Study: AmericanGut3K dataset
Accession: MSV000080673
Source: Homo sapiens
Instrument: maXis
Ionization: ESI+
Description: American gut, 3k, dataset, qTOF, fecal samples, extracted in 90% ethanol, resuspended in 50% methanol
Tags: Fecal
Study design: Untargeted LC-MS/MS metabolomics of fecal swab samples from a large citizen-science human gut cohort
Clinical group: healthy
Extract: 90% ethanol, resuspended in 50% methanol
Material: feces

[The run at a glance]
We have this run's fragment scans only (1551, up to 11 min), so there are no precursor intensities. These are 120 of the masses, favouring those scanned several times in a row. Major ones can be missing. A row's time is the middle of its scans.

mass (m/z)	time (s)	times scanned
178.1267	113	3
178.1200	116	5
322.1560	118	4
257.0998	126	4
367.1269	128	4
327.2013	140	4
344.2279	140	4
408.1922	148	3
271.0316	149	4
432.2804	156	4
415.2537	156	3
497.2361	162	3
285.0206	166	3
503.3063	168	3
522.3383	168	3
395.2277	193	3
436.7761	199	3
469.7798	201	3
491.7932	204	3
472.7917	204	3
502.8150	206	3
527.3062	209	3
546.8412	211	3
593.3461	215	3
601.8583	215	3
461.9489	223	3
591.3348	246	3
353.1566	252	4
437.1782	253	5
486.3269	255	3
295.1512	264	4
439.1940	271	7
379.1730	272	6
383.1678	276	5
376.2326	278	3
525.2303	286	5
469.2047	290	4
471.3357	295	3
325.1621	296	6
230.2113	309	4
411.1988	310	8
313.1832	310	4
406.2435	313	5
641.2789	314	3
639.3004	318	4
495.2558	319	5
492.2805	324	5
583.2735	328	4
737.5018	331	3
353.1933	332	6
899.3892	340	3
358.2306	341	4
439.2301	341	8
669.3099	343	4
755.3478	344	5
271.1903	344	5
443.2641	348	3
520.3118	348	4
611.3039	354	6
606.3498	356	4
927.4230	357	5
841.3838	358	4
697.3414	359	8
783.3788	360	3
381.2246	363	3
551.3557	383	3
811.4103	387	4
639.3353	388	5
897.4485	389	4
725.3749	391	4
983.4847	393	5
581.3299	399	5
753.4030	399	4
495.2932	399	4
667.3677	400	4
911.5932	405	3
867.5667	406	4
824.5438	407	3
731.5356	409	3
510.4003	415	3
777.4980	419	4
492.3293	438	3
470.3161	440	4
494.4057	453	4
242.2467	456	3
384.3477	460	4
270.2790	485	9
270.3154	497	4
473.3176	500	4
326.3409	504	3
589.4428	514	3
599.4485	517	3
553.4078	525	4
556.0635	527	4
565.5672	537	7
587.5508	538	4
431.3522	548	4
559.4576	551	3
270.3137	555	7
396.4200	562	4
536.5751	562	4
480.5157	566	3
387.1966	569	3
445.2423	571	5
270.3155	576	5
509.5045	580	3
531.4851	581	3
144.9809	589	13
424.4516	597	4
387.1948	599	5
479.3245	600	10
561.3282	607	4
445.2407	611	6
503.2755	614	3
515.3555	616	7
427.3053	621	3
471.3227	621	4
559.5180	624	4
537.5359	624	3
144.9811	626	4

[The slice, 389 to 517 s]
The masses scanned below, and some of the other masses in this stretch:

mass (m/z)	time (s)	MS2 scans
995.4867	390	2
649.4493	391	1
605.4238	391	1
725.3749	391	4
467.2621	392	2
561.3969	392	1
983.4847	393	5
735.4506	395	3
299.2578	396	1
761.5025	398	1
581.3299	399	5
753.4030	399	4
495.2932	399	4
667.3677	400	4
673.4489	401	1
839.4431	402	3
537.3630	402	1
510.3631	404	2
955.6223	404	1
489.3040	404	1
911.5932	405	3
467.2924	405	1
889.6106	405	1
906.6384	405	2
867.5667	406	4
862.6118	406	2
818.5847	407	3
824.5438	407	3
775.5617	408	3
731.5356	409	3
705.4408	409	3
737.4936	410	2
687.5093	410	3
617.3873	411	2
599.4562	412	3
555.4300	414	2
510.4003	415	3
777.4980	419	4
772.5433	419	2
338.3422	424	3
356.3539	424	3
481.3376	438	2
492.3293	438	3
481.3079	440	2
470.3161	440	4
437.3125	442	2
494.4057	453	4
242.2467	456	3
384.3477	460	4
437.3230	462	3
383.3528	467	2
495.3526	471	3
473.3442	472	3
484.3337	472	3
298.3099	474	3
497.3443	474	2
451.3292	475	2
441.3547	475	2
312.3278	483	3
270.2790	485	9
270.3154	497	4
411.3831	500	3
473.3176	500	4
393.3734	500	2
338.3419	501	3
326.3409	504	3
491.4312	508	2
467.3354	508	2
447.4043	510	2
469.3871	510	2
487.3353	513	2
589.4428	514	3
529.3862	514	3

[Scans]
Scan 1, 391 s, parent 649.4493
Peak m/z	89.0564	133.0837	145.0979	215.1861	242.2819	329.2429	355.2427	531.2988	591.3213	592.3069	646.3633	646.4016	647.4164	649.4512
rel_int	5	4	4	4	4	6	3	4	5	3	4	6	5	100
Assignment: Best ion formula, uncertain: C32H66NaO11+. A better scan would help confirm this.

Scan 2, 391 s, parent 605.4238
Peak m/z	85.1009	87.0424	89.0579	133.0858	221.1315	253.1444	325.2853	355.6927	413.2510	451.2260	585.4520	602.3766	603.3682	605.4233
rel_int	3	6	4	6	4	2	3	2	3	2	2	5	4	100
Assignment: Best ion formula, uncertain: C30H62NaO10+. A better scan would help confirm this.

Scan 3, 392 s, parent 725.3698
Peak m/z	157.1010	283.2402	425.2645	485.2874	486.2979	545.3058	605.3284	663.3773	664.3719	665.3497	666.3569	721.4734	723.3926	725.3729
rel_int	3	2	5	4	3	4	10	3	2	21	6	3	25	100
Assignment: Best ion formula, uncertain: C35H58NaO14+. A better scan would help confirm this. Confidence 0.79.
Peak assignments: 725.3729 C35H58NaO14+ precursor; 665.3497 C33H54NaO12+; 545.3058 C29H46NaO8+; 485.2874 C27H42NaO6+; 425.2645 C25H38NaO4+; 157.1010 C12H13+

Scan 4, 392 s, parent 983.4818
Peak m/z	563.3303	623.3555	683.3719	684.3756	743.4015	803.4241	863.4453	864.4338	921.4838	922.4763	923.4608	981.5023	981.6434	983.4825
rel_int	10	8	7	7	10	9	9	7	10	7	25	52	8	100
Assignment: Best ion formula, uncertain: C47H76NaO20+. A better scan would help confirm this. Confidence 0.79.
Peak assignments: 983.4825 C47H76NaO20+ precursor; 921.4838 C46H74NaO17+; 863.4453 C45H67O16+; 623.3555 C35H52NaO8+; 563.3303 C33H48NaO6+

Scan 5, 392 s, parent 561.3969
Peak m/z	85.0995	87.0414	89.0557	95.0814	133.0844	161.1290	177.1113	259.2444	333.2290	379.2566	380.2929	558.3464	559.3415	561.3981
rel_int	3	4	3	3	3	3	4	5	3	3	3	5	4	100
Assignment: Best ion formula, uncertain: C28H58NaO9+. A better scan would help confirm this.

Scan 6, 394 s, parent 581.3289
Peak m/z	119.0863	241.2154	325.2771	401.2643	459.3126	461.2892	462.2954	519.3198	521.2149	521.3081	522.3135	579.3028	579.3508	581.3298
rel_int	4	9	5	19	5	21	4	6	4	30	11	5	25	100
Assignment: Best ion formula, uncertain: C31H49O10+. A better scan would help confirm this.

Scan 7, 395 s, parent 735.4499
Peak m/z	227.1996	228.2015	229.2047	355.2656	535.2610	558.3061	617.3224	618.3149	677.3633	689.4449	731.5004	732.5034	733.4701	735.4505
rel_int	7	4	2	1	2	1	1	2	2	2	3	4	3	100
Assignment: Best ion formula, uncertain: C35H68NaO14+. Another ion of the same compound would help confirm this.

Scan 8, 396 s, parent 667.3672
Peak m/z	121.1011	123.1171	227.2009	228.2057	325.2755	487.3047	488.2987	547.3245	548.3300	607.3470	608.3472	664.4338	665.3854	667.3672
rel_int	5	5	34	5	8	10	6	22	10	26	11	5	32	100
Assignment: Mass differences fit C2H4O2 to 607.3470, C6H12O6 to 487.3047. Low-mass fragments fit 123.1171 C9H15+, 121.1011 C9H13+.

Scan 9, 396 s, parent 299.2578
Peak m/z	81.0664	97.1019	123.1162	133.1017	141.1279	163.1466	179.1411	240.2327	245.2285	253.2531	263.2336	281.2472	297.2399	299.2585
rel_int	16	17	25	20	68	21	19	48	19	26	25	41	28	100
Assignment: Likely formula C18H34O3 ([M+H]+, ion C18H35O3+).

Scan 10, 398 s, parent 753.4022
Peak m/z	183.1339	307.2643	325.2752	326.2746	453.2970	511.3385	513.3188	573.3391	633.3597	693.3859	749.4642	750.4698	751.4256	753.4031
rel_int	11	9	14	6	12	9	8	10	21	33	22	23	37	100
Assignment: Mass differences fit C6H12O6 to 573.3391.

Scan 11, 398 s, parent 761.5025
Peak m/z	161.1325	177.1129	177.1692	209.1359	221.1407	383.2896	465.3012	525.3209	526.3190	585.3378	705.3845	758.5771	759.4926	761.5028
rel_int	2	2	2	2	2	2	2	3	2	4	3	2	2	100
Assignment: Best ion formula, uncertain: C40H73O13+. A better scan would help confirm this.

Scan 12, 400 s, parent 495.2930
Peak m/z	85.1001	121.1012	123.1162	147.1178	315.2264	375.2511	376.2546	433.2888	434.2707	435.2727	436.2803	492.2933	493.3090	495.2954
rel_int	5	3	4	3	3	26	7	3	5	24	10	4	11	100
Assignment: Best ion formula, uncertain: C25H44NaO8+. Confidence 0.55.
Peak assignments: 495.2954 C25H44NaO8+ precursor; 433.2888 C24H42NaO5+; 123.1162 C9H15+; 121.1012 C9H13+; 85.1001 C6H13+

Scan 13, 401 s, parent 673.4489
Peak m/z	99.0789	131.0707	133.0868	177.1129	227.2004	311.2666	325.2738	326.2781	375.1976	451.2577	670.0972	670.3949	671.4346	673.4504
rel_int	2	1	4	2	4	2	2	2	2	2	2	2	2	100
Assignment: Best ion formula, uncertain: C36H65O11+. A better scan would help confirm this.

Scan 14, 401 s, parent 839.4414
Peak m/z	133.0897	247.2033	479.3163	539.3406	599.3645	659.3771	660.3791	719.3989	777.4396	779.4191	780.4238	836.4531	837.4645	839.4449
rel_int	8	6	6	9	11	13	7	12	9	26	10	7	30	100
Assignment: Mass differences fit C2H4O2 to 779.4191, C6H12O6 to 659.3771.

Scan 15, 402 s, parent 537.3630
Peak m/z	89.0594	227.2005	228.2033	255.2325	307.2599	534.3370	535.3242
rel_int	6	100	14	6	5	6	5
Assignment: Likely formula C27H52O10 ([M+H]+, ion C27H53O10+). Confidence 0.87.
Chance of each structure for C27H52O10 [M+H]+: CCCCCCCCCCCC(=O)OCCOCCOCCOCCOCCOCCOCCC(=O)O 0.24; CCCCCCCCCCCC(=O)OCCOCCOCCOCCOCCOCCOCC(=O)OC 0.14; CCCCCCCCCCCC(=O)OCCOCCC(OCCO)C1OCC(OCCO)C1OCCO 0.03; something else 0.59
Peak assignments: 255.2325 C16H31O2+; 227.2005 C14H27O2+; 89.0594 C4H9O2+

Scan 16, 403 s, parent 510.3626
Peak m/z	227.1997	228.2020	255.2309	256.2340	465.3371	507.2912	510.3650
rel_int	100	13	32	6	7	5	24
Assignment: Best ion formula, uncertain: C25H52NO9+. Confidence 0.66.
Chance of each structure for C25H48O9 [M+NH4]+: CCCCCCCCCCCC(=O)OCCOCCOCCOCCOCCOCC(=O)OC 0.42; CCCCCCCCCCCC(=O)OCCOCCOCCOCCOCCOCCC(=O)O 0.12; something else 0.46
Peak assignments: 510.3650 C25H52NO9+ precursor; 255.2309 C16H31O2+; 227.1997 C14H27O2+

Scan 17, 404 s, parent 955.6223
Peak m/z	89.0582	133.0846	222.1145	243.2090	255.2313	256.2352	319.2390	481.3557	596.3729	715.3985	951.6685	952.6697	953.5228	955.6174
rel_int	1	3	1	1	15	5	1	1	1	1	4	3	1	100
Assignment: Tentatively CCCCCCCCCCCCCC(=O)OCCOCCOCCOCCOCCOCCOCCOCCOCCOCCOCCOCCOCCOCCOCCOCCO or a related isomer (C46H92O18, [M+Na]+). Another ion of the same compound would help confirm this. Confidence 0.60.
Peak assignments: 955.6174 C46H92NaO18+ precursor; 255.2313 C16H31O2+; 133.0846 C6H13O3+

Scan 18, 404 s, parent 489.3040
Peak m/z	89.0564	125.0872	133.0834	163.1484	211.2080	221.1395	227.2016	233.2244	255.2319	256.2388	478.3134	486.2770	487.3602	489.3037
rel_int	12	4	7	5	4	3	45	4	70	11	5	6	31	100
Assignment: Best ion formula, uncertain: C25H45O9+. This spectrum alone may not be enough to confirm it.

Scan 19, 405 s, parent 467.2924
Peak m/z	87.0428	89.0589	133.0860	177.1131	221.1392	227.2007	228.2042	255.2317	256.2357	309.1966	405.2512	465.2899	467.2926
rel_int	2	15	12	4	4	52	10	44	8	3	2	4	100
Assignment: [M+Na]+ of C31H40O2; best candidate, uncertain: Menaquinone-4, CC(C)=CCCC(C)=CCCC(C)=CCCC(C)=CCC1=C(C)C(=O)c2ccccc2C1=O. A better scan would help confirm this. Confidence 0.52.
Chance of each structure for C31H40O2 [M+Na]+: Menaquinone-4, CC(C)=CCCC(C)=CCCC(C)=CCCC(C)=CCC1=C(C)C(=O)c2ccccc2C1=O 0.52; something else 0.48
Peak assignments: 467.2926 C31H40NaO2+ precursor; 255.2317 C16H31O2+; 227.2007 C14H27O2+

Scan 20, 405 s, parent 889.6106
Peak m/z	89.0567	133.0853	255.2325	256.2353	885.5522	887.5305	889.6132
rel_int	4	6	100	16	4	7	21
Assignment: Best ion formula, uncertain: C62H81O4+. Another ion of the same compound would help confirm this. Confidence 0.50.
Peak assignments: 889.6132 C62H81O4+ precursor; 255.2325 C16H31O2+

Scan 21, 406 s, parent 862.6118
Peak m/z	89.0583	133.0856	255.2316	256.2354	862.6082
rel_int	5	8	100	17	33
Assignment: [M+NH4]+ of C42H84O16; probably CCCCCCCCCCCCCC(=O)OCCOCCOCCOCCOCCOCCOCCOCCOCCOCCOCCOCCOCCOCCO or a near isomer. Confidence 0.78. Class: Fatty Acyls.
Peak assignments: 862.6082 C42H88NO16+ precursor; 255.2316 C16H31O2+; 133.0856 C6H13O3+

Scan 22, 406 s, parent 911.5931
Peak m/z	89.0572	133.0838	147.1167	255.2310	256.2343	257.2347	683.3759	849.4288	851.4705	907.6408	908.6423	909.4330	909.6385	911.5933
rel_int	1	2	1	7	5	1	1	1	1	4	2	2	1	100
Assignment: [M+Na]+ of C44H88O17; probably CCCCCCCCCCCCCC(=O)OCCOCCOCCOCCOCCOCCOCCOCCOCCOCCOCCOCCOCCOCCOCCO or a near isomer.

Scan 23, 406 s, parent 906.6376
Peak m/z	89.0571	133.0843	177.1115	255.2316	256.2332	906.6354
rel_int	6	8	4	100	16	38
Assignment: Appears at about the same time as scan 22, and the two masses fit one molecule, C44H88O17, as [M+Na]+ there and [M+NH4]+ here. Without that clue: Tentatively Menaquinone-4, CC(C)=CCCC(C)=CCCC(C)=CCCC(C)=CCC1=C(C)C(=O)c2ccccc2C1=O or a related isomer (C31H40O2, [2M+NH4]+). Another ion of the same compound would help confirm this. Confidence 0.63.
Peak assignments: 906.6354 C62H84NO4+ precursor; 255.2316 C16H31O2+

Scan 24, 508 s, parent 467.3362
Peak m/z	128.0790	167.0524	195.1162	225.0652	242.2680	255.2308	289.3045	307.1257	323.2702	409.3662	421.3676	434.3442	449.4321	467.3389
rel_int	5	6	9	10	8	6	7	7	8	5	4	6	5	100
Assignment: Best ion formula, uncertain: C27H47O6+. A better scan would help confirm this.

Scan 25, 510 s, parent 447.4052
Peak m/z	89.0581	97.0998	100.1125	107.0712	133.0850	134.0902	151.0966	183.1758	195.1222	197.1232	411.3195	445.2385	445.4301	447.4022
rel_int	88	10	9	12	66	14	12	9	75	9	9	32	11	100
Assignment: Composition C26H55O5+; not identified further. A better scan would help confirm this.

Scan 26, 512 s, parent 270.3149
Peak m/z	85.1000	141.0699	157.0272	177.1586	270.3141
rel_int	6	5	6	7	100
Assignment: Best ion formula, uncertain: C18H40N+.

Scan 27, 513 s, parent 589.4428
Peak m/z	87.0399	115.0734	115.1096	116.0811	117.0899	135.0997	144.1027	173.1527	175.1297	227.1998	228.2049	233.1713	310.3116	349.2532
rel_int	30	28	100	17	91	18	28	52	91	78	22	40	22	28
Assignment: Best ion formula, uncertain: C36H61O6+. A better scan would help confirm this. Much of the strong signal is not assigned to this ion.

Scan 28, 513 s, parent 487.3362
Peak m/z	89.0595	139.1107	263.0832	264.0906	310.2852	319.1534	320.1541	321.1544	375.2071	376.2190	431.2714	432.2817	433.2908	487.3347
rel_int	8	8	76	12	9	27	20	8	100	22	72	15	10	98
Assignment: Best ion formula, uncertain: C30H48O3P+. A better scan would help confirm this. Confidence 0.87.
Chance of each structure for C30H47O3P [M+H]+: bis(2,4-ditert-butylphenyl) ethyl phosphite, CCOP(Oc1ccc(C(C)(C)C)cc1C(C)(C)C)Oc1ccc(C(C)(C)C)cc1C(C)(C)C 0.11; something else 0.89
Peak assignments: 487.3347 C30H48O3P+ precursor; 431.2714 C26H40O3P+; 375.2071 C22H32O3P+; 320.1541 C18H25O3P+•; 264.0906 C14H17O3P+•; 263.0832 C14H16O3P+

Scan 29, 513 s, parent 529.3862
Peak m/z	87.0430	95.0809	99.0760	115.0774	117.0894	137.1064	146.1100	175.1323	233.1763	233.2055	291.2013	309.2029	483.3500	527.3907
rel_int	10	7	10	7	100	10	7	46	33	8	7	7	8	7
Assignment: Best ion formula, uncertain: C33H53O5+. A better scan would help confirm this. Much of the strong signal is not assigned to this ion.

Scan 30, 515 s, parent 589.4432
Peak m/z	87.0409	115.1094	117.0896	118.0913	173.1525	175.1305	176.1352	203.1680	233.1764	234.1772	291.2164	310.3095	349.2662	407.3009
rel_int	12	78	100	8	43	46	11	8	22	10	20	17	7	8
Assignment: Best ion formula, uncertain: C36H61O6+. A better scan would help confirm this.

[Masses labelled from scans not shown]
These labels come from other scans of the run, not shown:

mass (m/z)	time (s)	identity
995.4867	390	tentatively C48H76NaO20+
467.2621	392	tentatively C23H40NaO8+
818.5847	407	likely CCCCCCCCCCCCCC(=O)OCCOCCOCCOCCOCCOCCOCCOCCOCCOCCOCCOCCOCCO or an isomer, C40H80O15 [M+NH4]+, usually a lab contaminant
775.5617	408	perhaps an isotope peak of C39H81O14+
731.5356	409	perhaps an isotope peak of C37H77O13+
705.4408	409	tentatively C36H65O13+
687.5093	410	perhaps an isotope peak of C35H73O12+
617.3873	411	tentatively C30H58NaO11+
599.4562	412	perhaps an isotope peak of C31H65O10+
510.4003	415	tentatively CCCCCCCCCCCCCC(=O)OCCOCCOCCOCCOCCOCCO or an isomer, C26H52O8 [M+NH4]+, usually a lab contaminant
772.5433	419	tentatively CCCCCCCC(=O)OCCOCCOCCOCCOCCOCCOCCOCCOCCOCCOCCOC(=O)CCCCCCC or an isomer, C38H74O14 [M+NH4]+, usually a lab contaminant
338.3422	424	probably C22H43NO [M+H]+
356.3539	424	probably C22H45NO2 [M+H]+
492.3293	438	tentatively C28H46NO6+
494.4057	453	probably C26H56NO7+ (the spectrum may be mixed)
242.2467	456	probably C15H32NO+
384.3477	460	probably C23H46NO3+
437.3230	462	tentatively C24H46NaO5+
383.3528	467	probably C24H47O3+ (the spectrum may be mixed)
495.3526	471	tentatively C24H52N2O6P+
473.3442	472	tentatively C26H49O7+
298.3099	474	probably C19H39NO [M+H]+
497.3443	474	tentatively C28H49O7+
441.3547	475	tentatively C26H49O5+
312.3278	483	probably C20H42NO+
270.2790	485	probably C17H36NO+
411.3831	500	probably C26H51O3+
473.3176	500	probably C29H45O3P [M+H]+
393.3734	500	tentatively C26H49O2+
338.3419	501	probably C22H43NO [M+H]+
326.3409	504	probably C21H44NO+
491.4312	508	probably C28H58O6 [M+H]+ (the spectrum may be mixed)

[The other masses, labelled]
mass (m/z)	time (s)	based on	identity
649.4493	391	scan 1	tentatively C32H66NaO11+
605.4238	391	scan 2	tentatively C30H62NaO10+
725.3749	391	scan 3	tentatively C35H58NaO14+
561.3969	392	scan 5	tentatively C28H58NaO9+
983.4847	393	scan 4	tentatively C47H76NaO20+
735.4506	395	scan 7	tentatively C35H68NaO14+
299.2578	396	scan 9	probably C18H34O3 [M+H]+
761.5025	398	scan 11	tentatively C40H73O13+
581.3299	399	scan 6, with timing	tentatively C31H49O10+, though it may just be [M+2Na-H]+ of the molecule that gives 537.3630 (C27H52O10)
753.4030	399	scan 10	unassigned
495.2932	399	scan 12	tentatively C25H44NaO8+
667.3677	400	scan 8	unassigned
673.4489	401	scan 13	tentatively C36H65O11+
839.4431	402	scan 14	unassigned
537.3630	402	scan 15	probably C27H52O10 [M+H]+
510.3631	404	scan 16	tentatively C25H52NO9+
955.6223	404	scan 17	tentatively CCCCCCCCCCCCCC(=O)OCCOCCOCCOCCOCCOCCOCCOCCOCCOCCOCCOCCOCCOCCOCCOCCO or an isomer, C46H92O18 [M+Na]+, usually a lab contaminant
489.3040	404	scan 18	tentatively C25H45O9+
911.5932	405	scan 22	likely CCCCCCCCCCCCCC(=O)OCCOCCOCCOCCOCCOCCOCCOCCOCCOCCOCCOCCOCCOCCOCCO or an isomer, C44H88O17 [M+Na]+, usually a lab contaminant
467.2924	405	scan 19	tentatively Menaquinone-4, C31H40O2 [M+Na]+
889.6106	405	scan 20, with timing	tentatively C62H81O4+, though it may just be [M+H]+ of the molecule that gives 911.5932 (C44H88O17), usually a lab contaminant
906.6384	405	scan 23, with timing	tentatively Menaquinone-4 or an isomer, C31H40O2 [2M+NH4]+, though it may just be [M+NH4]+ of the molecule that gives 911.5932 (C44H88O17), usually a lab contaminant
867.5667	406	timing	probably [M+Na]+ of the molecule that gives 862.6118 (C42H84O16), usually a lab contaminant
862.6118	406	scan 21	likely CCCCCCCCCCCCCC(=O)OCCOCCOCCOCCOCCOCCOCCOCCOCCOCCOCCOCCOCCOCCO or an isomer, C42H84O16 [M+NH4]+, usually a lab contaminant
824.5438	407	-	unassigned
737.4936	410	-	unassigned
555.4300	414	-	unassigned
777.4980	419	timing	probably [M+Na]+ of the molecule that gives 772.5433 (C38H74O14), usually a lab contaminant
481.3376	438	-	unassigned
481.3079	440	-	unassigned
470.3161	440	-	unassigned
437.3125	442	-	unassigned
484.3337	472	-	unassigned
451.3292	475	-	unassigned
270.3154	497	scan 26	tentatively C18H40N+
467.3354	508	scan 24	tentatively C27H47O6+
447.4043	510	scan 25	probably C26H55O5+
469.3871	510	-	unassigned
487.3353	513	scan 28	tentatively C30H48O3P+
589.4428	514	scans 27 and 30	tentatively C36H61O6+ (the spectrum may be mixed)
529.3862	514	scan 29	tentatively C33H53O5+ (the spectrum may be mixed)

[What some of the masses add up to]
- At 406 s, 2 masses probably come from one molecule, likely CCCCCCCCCCCCCC(=O)OCCOCCOCCOCCOCCOCCOCCOCCOCCOCCOCCOCCOCCOCCO or an isomer (C42H84O16), usually a lab contaminant: 862.6118 [M+NH4]+ and 867.5667 [M+Na]+.
- At 419 s, 2 masses probably come from one molecule, tentatively CCCCCCCC(=O)OCCOCCOCCOCCOCCOCCOCCOCCOCCOCCOCCOC(=O)CCCCCCC or an isomer (C38H74O14), usually a lab contaminant: 772.5433 [M+NH4]+ and 777.4980 [M+Na]+.